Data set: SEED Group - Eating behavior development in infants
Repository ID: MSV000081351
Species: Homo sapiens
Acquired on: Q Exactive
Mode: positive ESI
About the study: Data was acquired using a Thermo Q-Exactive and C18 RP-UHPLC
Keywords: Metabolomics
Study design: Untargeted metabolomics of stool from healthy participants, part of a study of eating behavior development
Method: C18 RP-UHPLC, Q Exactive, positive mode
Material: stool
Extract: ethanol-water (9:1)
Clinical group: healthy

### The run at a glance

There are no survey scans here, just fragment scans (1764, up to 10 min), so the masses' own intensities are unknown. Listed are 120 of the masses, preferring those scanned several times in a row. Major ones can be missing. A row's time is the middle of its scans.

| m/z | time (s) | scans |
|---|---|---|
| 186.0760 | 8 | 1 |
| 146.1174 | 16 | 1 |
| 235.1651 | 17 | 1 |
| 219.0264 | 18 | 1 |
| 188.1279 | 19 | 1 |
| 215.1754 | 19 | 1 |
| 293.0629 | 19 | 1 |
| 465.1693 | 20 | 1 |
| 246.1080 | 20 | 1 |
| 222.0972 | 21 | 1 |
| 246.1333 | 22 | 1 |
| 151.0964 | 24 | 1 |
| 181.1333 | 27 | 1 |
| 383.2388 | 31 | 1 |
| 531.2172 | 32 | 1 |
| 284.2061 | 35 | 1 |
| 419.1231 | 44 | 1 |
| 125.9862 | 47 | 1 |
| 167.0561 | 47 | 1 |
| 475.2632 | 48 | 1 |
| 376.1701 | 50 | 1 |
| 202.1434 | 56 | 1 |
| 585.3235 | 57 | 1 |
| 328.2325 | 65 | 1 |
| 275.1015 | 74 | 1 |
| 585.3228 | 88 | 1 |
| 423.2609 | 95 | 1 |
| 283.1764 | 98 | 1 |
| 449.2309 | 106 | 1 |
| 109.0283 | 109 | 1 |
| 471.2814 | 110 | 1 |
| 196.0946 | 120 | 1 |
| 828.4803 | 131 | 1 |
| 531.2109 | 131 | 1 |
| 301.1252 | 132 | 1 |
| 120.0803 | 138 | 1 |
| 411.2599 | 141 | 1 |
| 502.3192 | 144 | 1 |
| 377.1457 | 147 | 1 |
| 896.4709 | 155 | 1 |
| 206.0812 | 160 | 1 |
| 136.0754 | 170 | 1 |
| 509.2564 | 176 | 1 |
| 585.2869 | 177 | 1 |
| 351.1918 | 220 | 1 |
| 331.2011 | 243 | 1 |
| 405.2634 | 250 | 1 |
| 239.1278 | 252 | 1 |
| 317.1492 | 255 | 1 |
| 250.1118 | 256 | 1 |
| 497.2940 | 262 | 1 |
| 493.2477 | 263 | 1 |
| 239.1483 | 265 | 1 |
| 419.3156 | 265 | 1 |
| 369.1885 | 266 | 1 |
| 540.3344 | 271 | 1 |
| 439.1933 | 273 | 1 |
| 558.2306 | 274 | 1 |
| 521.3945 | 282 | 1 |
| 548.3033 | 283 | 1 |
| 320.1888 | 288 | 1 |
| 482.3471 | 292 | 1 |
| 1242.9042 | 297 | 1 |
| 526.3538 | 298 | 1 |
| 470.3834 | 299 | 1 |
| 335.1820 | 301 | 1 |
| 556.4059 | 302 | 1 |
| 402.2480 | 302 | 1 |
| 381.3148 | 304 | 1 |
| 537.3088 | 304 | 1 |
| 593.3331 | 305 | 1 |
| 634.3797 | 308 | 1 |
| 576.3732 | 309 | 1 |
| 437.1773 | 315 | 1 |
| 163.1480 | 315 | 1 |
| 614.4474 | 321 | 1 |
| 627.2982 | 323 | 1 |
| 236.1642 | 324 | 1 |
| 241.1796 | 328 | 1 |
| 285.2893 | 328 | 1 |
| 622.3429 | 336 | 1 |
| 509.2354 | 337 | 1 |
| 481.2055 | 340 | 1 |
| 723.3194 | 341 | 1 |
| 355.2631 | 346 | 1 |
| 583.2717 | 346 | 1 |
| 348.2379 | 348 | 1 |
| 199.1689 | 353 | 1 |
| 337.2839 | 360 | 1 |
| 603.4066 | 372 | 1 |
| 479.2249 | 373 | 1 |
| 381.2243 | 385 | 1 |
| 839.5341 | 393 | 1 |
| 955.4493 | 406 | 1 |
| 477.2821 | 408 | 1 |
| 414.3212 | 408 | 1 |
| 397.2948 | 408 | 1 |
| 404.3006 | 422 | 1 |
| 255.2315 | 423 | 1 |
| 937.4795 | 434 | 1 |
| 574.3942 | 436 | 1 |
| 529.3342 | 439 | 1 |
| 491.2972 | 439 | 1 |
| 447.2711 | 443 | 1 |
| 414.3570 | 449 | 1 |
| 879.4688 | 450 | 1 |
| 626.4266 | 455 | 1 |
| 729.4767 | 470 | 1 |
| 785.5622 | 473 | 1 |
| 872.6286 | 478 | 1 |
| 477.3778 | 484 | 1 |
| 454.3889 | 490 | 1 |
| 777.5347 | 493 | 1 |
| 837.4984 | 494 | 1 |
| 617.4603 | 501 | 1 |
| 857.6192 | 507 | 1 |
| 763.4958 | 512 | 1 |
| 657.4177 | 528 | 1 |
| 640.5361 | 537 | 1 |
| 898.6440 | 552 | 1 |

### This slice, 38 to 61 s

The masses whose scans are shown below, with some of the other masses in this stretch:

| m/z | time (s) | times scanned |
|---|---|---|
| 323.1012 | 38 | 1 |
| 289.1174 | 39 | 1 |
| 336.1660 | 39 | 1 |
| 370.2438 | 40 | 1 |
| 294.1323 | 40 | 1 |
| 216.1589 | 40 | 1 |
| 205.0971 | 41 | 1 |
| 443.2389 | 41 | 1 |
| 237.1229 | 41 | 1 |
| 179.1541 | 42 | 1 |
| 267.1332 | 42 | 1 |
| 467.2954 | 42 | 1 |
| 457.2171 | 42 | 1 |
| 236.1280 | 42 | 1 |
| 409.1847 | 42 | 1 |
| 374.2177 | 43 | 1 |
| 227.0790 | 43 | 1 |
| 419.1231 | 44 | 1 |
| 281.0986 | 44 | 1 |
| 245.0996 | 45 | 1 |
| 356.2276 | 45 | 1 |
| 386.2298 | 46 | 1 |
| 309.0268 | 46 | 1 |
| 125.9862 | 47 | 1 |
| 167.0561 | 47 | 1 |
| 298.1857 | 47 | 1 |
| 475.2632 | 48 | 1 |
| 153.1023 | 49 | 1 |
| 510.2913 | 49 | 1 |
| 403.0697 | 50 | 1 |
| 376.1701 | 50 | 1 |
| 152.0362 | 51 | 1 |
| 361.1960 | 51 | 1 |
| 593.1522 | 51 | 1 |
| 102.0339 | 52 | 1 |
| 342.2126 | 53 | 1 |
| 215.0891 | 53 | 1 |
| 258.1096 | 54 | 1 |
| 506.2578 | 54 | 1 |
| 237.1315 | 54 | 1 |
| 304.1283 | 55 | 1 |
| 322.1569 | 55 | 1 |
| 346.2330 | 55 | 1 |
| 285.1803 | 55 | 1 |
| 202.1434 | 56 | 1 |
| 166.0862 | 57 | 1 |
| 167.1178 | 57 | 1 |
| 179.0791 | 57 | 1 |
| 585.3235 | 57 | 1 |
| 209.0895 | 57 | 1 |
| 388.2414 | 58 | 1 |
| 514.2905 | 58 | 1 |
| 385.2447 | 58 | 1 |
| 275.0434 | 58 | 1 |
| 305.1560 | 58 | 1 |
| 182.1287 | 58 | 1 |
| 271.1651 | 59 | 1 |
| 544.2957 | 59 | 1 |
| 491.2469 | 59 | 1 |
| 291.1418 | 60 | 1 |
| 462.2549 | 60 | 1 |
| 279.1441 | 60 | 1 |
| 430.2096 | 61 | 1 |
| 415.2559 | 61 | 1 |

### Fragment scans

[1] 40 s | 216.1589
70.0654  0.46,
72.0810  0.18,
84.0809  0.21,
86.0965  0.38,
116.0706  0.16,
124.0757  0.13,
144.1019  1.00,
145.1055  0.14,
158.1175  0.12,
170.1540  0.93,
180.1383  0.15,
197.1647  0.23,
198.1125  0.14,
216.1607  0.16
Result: Likely formula C11H21NO3 ([M+H]+, ion C11H22NO3+). (p = 0.83). Likely class: Carboxylic acids and derivatives.
Annotated peaks: 70.0654 = C4H8N+; 72.0810 = C4H10N+; 84.0809 = C5H10N+; 86.0965 = C5H12N+; 116.0706 = C5H10NO2+; 144.1019 = C7H14NO2+ (loss of C4H8O); 158.1175 = C8H16NO2+ (loss of C3H6O); 170.1540 = C10H20NO+ (loss of CH2O2); 180.1383 = C11H18NO+ (loss of 2 H2O); 216.1607 = C11H22NO3+ precursor

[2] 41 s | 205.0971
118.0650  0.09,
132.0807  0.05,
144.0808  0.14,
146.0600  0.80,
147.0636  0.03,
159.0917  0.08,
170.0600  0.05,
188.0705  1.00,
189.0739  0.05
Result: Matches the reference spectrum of Tryptophan. Formula C11H12N2O2, ion [M+H]+, structure NC(Cc1c[nH]c2ccccc12)C(=O)O. The isomer O=C(O)CNCc1c[nH]c2ccccc12 fits about as well. Belongs to Indoles and derivatives.
Annotated peaks: 118.0650 = C8H8N+ (loss of C3H5NO2); 132.0807 = C9H10N+ (loss of C2H3NO2); 144.0808 = C10H10N+ (loss of CH3NO2); 146.0600 = C9H8NO+ (loss of C2H5NO); 159.0917 = C10H11N2+ (loss of CH2O2); 170.0600 = C11H8NO+ (loss of H2O + NH3); 188.0705 = C11H10NO2+ (loss of NH3)

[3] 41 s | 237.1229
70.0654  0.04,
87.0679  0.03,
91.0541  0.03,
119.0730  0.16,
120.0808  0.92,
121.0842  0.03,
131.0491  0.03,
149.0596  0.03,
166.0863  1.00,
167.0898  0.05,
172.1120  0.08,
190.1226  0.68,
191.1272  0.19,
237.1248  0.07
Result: Likely formula C12H16N2O3 ([M+H]+, ion C12H17N2O3+). (p = 0.92). Likely class: Carboxylic acids and derivatives.
Annotated peaks: 119.0730 = C8H9N+•; 120.0808 = C8H10N+; 166.0863 = C9H12NO2+ (loss of C3H5NO); 237.1248 = C12H17N2O3+ precursor

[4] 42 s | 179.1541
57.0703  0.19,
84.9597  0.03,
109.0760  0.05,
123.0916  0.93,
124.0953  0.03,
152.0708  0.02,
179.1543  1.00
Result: Ion formula C11H19N2+; adduct and structure open. (p = 1.00).
Annotated peaks: 57.0703 = C4H9+; 109.0760 = C6H9N2+ (loss of C5H10); 123.0916 = C7H11N2+ (loss of C4H8); 179.1543 = C11H19N2+ precursor

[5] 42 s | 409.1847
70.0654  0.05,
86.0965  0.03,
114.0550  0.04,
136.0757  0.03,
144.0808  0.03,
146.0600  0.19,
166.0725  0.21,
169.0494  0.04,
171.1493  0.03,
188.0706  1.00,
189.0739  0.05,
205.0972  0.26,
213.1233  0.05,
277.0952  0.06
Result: C11H12N2O2, [2M+H]+: Tryptophan or an isomer (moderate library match). NC(Cc1c[nH]c2ccccc12)C(=O)O. (Indoles and derivatives).
Annotated peaks: 144.0808 = C10H10N+; 146.0600 = C9H8NO+; 188.0706 = C11H10NO2+; 205.0972 = C11H13N2O2+

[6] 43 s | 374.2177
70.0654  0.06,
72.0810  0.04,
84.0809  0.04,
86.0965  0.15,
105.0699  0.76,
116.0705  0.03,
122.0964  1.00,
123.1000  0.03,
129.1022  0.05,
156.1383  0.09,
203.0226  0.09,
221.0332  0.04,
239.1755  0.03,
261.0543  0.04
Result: Fragments with one fitting formula: 156.1383 C9H18NO+, 122.0964 C8H12N+, 105.0699 C8H9+, 86.0965 C5H12N+, 70.0654 C4H8N+. No confident formula. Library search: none.

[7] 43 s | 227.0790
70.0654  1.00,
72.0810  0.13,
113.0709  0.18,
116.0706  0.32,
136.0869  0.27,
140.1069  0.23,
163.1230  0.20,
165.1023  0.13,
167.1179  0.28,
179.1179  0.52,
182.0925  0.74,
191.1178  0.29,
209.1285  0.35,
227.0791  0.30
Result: Appears at about the same time as scan 2, and the two masses fit one molecule, C11H12N2O2, as [M+H]+ there and [M+Na]+ here. So this ion is probably C11H12N2NaO2+.

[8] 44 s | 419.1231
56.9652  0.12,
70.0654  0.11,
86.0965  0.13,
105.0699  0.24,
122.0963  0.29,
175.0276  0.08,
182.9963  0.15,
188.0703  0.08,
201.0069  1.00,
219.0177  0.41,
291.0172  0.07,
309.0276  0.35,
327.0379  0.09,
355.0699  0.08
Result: Fragments with one fitting formula: 122.0963 C8H12N+, 105.0699 C8H9+, 86.0965 C5H12N+, 70.0654 C4H8N+. No confident formula. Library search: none.

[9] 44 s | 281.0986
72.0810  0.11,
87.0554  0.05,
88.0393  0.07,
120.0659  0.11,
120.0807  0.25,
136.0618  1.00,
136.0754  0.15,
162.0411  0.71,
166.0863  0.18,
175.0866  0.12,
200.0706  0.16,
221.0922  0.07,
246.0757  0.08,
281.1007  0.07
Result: Likely formula C10H12N6O4 ([M+H]+, ion C10H13N6O4+). (p = 0.97).
Annotated peaks: 72.0810 = C4H10N+; 87.0554 = C3H7N2O+; 88.0393 = C3H6NO2+; 120.0659 = C4H10NO3+; 136.0618 = C5H6N5+; 162.0411 = C6H4N5O+; 281.1007 = C10H13N6O4+ precursor
Structure candidates for C10H12N6O4 [M+H]+, most likely first: 3-hydroxy-2-(7H-purin-6-ylcarbamoylamino)butanoic acid, CC(O)C(NC(=O)Nc1ncnc2nc[nH]c12)C(=O)O: 47%; none of these: 53%

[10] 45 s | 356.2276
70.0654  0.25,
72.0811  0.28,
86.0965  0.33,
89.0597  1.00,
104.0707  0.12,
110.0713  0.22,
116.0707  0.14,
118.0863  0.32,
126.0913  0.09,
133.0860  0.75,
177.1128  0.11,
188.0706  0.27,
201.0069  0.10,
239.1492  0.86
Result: Ranked ion formulas (unconfirmed): C15H34NO8+ 0.60. Under C15H34NO8+: peaks explained: 239.1492 C10H23O6+, 177.1128 C8H17O4+, 89.0597 C4H9O2+. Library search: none.

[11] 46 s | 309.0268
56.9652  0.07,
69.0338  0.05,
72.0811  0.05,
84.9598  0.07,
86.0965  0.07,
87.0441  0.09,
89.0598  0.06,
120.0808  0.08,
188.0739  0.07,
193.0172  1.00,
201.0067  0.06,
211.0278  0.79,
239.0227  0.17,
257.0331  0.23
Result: Likely metal adduct ion. (p = 0.52)

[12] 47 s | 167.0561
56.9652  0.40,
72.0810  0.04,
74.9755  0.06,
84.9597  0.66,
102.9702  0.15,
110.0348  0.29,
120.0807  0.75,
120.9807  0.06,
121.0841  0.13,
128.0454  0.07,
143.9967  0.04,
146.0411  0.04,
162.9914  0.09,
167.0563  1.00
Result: Tentative composition C6H7N4O2+. Some main peaks are unassigned, so the spectrum may be mixed.

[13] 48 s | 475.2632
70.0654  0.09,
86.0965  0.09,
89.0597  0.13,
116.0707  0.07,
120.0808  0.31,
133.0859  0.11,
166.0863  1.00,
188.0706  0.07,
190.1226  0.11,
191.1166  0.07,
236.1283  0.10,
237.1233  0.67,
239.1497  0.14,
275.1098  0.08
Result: Tentative composition C22H39N2O9+. (p = 0.54).
Annotated peaks: 70.0654 = C4H8N+; 86.0965 = C5H12N+; 89.0597 = C4H9O2+; 116.0707 = C5H10NO2+; 120.0808 = C8H10N+; 166.0863 = C9H12NO2+; 188.0706 = C11H10NO2+; 190.1226 = C12H16NO+; 236.1283 = C13H18NO3+; 237.1233 = C12H17N2O3+; 239.1497 = C10H23O6+

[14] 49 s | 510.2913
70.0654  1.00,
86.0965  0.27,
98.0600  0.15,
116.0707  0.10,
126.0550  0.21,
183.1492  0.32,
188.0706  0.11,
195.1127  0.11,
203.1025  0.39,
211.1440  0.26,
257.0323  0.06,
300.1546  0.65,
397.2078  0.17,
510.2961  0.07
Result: Likely formula C24H39N5O7 ([M+H]+, ion C24H40N5O7+). (p = 0.93). Likely class: Polypeptides.
Annotated peaks: 70.0654 = C4H8N+; 86.0965 = C5H12N+; 98.0600 = C5H8NO+; 116.0707 = C5H10NO2+; 126.0550 = C6H8NO2+; 183.1492 = C10H19N2O+; 188.0706 = C11H10NO2+; 195.1127 = C10H15N2O2+; 203.1025 = C8H15N2O4+; 211.1440 = C11H19N2O2+; 300.1546 = C13H22N3O5+; 397.2078 = C18H29N4O6+; 510.2961 = C24H40N5O7+ precursor

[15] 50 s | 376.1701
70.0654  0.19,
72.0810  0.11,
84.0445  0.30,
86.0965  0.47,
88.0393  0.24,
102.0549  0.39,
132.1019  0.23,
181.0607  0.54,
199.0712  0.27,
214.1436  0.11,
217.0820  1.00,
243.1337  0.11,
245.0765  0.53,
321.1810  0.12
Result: Likely formula C15H25N3O8 ([M+H]+, ion C15H26N3O8+). (p = 0.96). Likely class: Polypeptides.
Annotated peaks: 70.0654 = C4H8N+; 72.0810 = C4H10N+; 84.0445 = C4H6NO+; 86.0965 = C5H12N+; 88.0393 = C3H6NO2+; 102.0549 = C4H8NO2+; 132.1019 = C6H14NO2+; 181.0607 = C8H9N2O3+; 199.0712 = C8H11N2O4+; 214.1436 = C11H20NO3+; 217.0820 = C8H13N2O5+; 243.1337 = C11H19N2O4+; 245.0765 = C9H13N2O6+
Structure candidates for C15H25N3O8 [M+H]+, most likely first: Asp-Glu-Leu, CC(C)CC(NC(=O)C(CCC(=O)O)NC(=O)C(N)CC(=O)O)C(=O)O: 10%; Asp-Glu-Ile, CCC(C)C(NC(=O)C(CCC(=O)O)NC(=O)C(N)CC(=O)O)C(=O)O: 7%; Glu-Asp-Ile, CCC(C)C(NC(=O)C(CC(=O)O)NC(=O)C(N)CCC(=O)O)C(=O)O: 4%; none of these: 79%

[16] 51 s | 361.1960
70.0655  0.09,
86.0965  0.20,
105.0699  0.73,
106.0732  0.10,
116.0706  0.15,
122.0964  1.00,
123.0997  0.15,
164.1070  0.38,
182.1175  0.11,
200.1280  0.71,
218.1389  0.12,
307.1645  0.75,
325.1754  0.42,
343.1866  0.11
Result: Likely formula C16H28N2O7 ([M+H]+, ion C16H29N2O7+). (p = 0.78).
Annotated peaks: 70.0655 = C4H8N+; 86.0965 = C5H12N+; 105.0699 = C8H9+; 116.0706 = C5H10NO2+; 122.0964 = C8H12N+; 164.1070 = C10H14NO+; 182.1175 = C10H16NO2+; 200.1280 = C10H18NO3+; 218.1389 = C10H20NO4+; 307.1645 = C16H23N2O4+ (loss of 3 H2O); 325.1754 = C16H25N2O5+ (loss of 2 H2O); 343.1866 = C16H27N2O6+ (loss of H2O)

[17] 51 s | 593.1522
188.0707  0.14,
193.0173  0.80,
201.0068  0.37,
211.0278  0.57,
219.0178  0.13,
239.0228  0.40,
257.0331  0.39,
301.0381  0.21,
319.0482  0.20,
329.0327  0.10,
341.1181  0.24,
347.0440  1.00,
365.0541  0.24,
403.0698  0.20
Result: No confident formula. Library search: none.

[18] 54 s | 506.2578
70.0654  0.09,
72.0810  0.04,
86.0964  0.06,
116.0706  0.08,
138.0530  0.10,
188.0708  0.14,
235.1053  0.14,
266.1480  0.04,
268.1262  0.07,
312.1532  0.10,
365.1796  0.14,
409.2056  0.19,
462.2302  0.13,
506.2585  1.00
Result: Likely formula C22H37N5O7 ([M+Na]+, ion C22H37N5NaO7+). (p = 0.98).
Annotated peaks: 70.0654 = C4H8N+; 72.0810 = C4H10N+; 86.0964 = C5H12N+; 116.0706 = C5H10NO2+; 138.0530 = C5H9NNaO2+; 188.0708 = C11H10NO2+; 235.1053 = C10H16N2NaO3+; 266.1480 = C11H21N3NaO3+; 312.1532 = C12H23N3NaO5+; 365.1796 = C15H26N4NaO5+; 409.2056 = C17H30N4NaO6+ (loss of C5H7NO); 462.2302 = C20H33N5NaO6+ (loss of C2H4O); 506.2585 = C22H37N5NaO7+ precursor

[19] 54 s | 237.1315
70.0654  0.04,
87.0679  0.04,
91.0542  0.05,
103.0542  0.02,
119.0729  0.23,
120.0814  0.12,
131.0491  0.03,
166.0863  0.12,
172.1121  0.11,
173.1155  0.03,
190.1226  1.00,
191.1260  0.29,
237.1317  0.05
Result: Likely formula C13H17NO3 ([M+H]+, ion C13H18NO3+). (p = 0.93) Likely class: Carboxylic acids and derivatives. The selected precursor is its M+1 isotope peak.

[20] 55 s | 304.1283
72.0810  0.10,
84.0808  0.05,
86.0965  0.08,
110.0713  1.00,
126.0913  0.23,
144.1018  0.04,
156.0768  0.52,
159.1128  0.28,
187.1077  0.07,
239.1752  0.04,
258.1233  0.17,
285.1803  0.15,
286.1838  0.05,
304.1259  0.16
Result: Likely formula C15H17N3O4 ([M+H]+, ion C15H18N3O4+). (p = 0.93). Likely class: Carboxylic acids and derivatives.
Annotated peaks: 72.0810 = C4H10N+; 84.0808 = C5H10N+; 86.0965 = C5H12N+; 110.0713 = C5H8N3+; 126.0913 = C7H12NO+; 144.1018 = C7H14NO2+; 156.0768 = C6H10N3O2+; 258.1233 = C14H16N3O2+ (loss of CH2O2); 304.1259 = C15H18N3O4+ precursor
Structure candidates for C15H17N3O4 [M+H]+, most likely first: COc1ccc(CC(=O)NC(Cc2cnc[nH]2)C(=O)O)cc1: 9%; O=C(CCc1ccc(O)cc1)NC(Cc1cnc[nH]1)C(=O)O (in silico): 4%; O=C(NC(Cc1cnc[nH]1)C(=O)O)C(O)Cc1ccccc1 (in silico): 4%; none of these: 83%

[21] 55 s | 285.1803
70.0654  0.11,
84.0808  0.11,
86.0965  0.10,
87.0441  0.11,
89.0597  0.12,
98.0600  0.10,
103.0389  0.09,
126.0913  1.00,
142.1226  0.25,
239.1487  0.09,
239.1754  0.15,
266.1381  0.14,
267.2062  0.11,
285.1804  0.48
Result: Likely formula C14H24N2O4 ([M+H]+, ion C14H25N2O4+). (p = 0.89). Likely class: Carboxylic acids and derivatives.
Annotated peaks: 70.0654 = C4H8N+; 84.0808 = C5H10N+; 86.0965 = C5H12N+; 87.0441 = C4H7O2+; 98.0600 = C5H8NO+; 103.0389 = C4H7O3+; 126.0913 = C7H12NO+; 142.1226 = C8H16NO+; 239.1754 = C13H23N2O2+ (loss of CH2O2); 285.1804 = C14H25N2O4+ precursor

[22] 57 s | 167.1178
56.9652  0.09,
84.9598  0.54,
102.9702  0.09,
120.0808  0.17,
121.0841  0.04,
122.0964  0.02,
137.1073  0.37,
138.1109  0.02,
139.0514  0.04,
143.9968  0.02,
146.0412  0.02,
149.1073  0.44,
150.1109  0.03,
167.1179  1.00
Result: Ion formula C9H15N2O+; adduct and structure open. (p = 0.99).
Annotated peaks: 120.0808 = C8H10N+ (loss of CH5NO); 122.0964 = C8H12N+ (loss of CH3NO); 137.1073 = C8H13N2+ (loss of CH2O); 149.1073 = C9H13N2+ (loss of H2O); 167.1179 = C9H15N2O+ precursor

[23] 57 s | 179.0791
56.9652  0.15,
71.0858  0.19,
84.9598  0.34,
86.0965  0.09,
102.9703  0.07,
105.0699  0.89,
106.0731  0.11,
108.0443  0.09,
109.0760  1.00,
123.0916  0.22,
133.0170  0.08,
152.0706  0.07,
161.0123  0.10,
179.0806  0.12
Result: Fragments with one fitting formula: 123.0916 C7H11N2+, 109.0760 C6H9N2+, 86.0965 C5H12N+, 71.0858 C5H11+. No confident formula. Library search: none.

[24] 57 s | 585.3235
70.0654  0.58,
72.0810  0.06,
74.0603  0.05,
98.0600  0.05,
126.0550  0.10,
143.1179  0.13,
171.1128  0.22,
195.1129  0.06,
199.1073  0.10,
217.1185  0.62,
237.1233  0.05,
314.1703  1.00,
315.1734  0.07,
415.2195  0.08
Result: Likely formula C26H44N6O9 ([M+H]+, ion C26H45N6O9+). (p = 0.99). Likely class: Polypeptides.
Annotated peaks: 70.0654 = C4H8N+; 72.0810 = C4H10N+; 74.0603 = C3H8NO+; 98.0600 = C5H8NO+; 126.0550 = C6H8NO2+; 143.1179 = C7H15N2O+; 171.1128 = C8H15N2O2+; 195.1129 = C10H15N2O2+; 199.1073 = C9H15N2O3+; 217.1185 = C9H17N2O4+; 237.1233 = C12H17N2O3+; 314.1703 = C14H24N3O5+; 415.2195 = C18H31N4O7+

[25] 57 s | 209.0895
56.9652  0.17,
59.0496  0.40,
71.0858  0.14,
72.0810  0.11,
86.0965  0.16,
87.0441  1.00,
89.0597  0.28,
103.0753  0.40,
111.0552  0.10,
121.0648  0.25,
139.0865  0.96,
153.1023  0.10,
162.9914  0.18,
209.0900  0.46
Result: Fragments with one fitting formula: 153.1023 C8H13N2O+, 139.0865 C7H11N2O+, 111.0552 C5H7N2O+, 103.0753 C5H11O2+, 89.0597 C4H9O2+, 87.0441 C4H7O2+, 86.0965 C5H12N+, 72.0810 C4H10N+, 71.0858 C5H11+, 59.0496 C3H7O+. Ranked ion formulas (unconfirmed): C8H14N2NaO3+ 0.11. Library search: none.

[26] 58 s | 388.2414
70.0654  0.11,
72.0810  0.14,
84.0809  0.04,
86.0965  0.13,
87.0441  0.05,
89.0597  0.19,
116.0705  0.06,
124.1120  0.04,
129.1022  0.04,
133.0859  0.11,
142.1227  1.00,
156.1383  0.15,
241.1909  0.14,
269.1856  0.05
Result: Fragments with one fitting formula: 156.1383 C9H18NO+, 142.1227 C8H16NO+, 116.0705 C5H10NO2+, 89.0597 C4H9O2+, 86.0965 C5H12N+, 72.0810 C4H10N+, 70.0654 C4H8N+. No confident formula. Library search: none.

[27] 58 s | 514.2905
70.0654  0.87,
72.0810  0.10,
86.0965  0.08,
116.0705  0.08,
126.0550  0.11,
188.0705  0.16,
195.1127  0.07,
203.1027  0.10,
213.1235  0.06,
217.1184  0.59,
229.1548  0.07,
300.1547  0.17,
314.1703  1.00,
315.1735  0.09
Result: Fragments with one fitting formula: 126.0550 C6H8NO2+, 116.0705 C5H10NO2+, 86.0965 C5H12N+, 72.0810 C4H10N+, 70.0654 C4H8N+. Ranked ion formulas (unconfirmed): C28H40N3O6+ 0.24. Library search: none.

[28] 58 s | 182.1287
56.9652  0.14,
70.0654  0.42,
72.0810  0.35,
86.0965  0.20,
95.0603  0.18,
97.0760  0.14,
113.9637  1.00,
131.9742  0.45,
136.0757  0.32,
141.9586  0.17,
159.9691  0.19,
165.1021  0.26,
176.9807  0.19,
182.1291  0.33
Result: Likely formula C9H15N3O ([M+H]+, ion C9H16N3O+).

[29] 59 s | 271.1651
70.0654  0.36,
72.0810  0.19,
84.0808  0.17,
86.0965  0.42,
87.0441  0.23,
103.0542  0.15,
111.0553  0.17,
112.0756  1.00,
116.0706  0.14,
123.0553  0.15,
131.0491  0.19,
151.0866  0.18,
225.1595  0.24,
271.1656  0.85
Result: Likely formula C13H22N2O4 ([M+H]+, ion C13H23N2O4+). (p = 0.80).
Annotated peaks: 70.0654 = C4H8N+; 72.0810 = C4H10N+; 84.0808 = C5H10N+; 86.0965 = C5H12N+; 87.0441 = C4H7O2+; 103.0542 = C8H7+; 111.0553 = C5H7N2O+; 112.0756 = C6H10NO+; 116.0706 = C5H10NO2+; 123.0553 = C6H7N2O+; 131.0491 = C9H7O+; 151.0866 = C8H11N2O+; 225.1595 = C12H21N2O2+ (loss of CH2O2); 271.1656 = C13H23N2O4+ precursor

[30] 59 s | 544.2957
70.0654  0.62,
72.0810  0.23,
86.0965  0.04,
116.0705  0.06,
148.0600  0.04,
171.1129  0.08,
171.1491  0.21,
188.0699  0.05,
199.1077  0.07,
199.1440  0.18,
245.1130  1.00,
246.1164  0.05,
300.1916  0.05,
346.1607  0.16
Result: Likely formula C24H41N5O9 ([M+H]+, ion C24H42N5O9+). (p = 1.00). Likely class: Polypeptides.
Annotated peaks: 70.0654 = C4H8N+; 72.0810 = C4H10N+; 86.0965 = C5H12N+; 116.0705 = C5H10NO2+; 171.1129 = C8H15N2O2+; 171.1491 = C9H19N2O+; 188.0699 = C11H10NO2+; 199.1077 = C9H15N2O3+; 199.1440 = C10H19N2O2+; 245.1130 = C10H17N2O5+; 300.1916 = C14H26N3O4+; 346.1607 = C14H24N3O7+
Structure candidates for C24H41N5O9 [M+H]+, most likely first: CC(C)C(N)C(=O)NC(C(=O)NC(C(=O)N1CCCC1C(=O)NC(CCC(=O)O)C(=O)O)C(C)O)C(C)C (in silico): 16%; none of these: 84%

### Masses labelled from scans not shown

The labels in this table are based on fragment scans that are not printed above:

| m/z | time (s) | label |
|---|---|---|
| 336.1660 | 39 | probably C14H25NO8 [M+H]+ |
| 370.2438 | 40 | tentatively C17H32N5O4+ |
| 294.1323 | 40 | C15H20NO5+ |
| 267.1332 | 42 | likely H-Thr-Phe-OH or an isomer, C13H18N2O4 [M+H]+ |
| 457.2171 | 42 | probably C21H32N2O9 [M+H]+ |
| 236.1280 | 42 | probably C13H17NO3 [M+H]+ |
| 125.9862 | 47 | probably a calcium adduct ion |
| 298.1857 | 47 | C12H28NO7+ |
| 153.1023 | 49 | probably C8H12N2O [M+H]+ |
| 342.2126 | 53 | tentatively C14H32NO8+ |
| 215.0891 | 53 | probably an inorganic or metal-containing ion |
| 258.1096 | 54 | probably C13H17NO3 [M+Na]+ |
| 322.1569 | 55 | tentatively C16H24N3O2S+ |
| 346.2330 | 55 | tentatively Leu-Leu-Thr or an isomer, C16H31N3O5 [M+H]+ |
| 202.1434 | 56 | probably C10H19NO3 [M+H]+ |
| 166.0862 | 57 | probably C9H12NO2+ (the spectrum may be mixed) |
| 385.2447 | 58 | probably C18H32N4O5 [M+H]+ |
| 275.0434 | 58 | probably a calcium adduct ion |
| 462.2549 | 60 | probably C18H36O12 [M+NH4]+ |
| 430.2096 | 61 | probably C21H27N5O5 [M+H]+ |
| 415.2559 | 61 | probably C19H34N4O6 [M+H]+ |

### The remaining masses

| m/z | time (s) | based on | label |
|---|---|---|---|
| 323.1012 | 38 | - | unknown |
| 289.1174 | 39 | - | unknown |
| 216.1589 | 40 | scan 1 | probably C11H21NO3 [M+H]+ |
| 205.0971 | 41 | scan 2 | putatively Tryptophan or an isomer, C11H12N2O2 [M+H]+ |
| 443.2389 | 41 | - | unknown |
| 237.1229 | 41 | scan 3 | probably C12H16N2O3 [M+H]+ |
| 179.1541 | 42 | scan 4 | C11H19N2+ |
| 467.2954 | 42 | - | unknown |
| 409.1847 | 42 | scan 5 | tentatively Tryptophan or an isomer, C11H12N2O2 [2M+H]+ |
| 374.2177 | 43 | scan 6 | unknown |
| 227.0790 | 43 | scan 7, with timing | probably [M+Na]+ of the molecule that gives 205.0971 (putatively Tryptophan or an isomer) |
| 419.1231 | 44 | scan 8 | unknown |
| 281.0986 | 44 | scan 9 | probably C10H12N6O4 [M+H]+ |
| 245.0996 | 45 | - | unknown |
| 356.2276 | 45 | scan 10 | unknown |
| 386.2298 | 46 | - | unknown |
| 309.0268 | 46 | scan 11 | probably a metal adduct ion |
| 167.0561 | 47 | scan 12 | tentatively C6H7N4O2+ (the spectrum may be mixed) |
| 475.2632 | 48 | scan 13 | tentatively C22H39N2O9+ |
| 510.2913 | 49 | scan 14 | probably C24H39N5O7 [M+H]+ |
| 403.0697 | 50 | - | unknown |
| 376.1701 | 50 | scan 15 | probably C15H25N3O8 [M+H]+ |
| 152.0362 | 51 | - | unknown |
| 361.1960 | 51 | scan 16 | probably C16H28N2O7 [M+H]+ |
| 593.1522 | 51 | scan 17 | unknown |
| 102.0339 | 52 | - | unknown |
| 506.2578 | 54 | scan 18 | probably C22H37N5O7 [M+Na]+ |
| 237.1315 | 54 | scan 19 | perhaps an isotope peak of C13H18NO3+ |
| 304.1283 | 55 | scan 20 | probably C15H17N3O4 [M+H]+ |
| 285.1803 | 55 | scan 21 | probably C14H24N2O4 [M+H]+ |
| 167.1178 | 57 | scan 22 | C9H15N2O+ |
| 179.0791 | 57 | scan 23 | unknown |
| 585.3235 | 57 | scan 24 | probably C26H44N6O9 [M+H]+ |
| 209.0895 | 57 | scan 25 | unknown |
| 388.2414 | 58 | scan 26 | unknown |
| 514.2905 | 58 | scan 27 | unknown |
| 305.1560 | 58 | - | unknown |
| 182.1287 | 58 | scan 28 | probably C9H15N3O [M+H]+ |
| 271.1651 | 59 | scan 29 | probably C13H22N2O4 [M+H]+ |
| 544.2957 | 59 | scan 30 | probably C24H41N5O9 [M+H]+ |
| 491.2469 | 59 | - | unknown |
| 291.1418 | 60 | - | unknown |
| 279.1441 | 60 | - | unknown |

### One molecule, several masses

- At 41 s, 2 masses probably come from one molecule, putatively Tryptophan or an isomer (C11H12N2O2): 205.0971 [M+H]+ and 227.0790 [M+Na]+.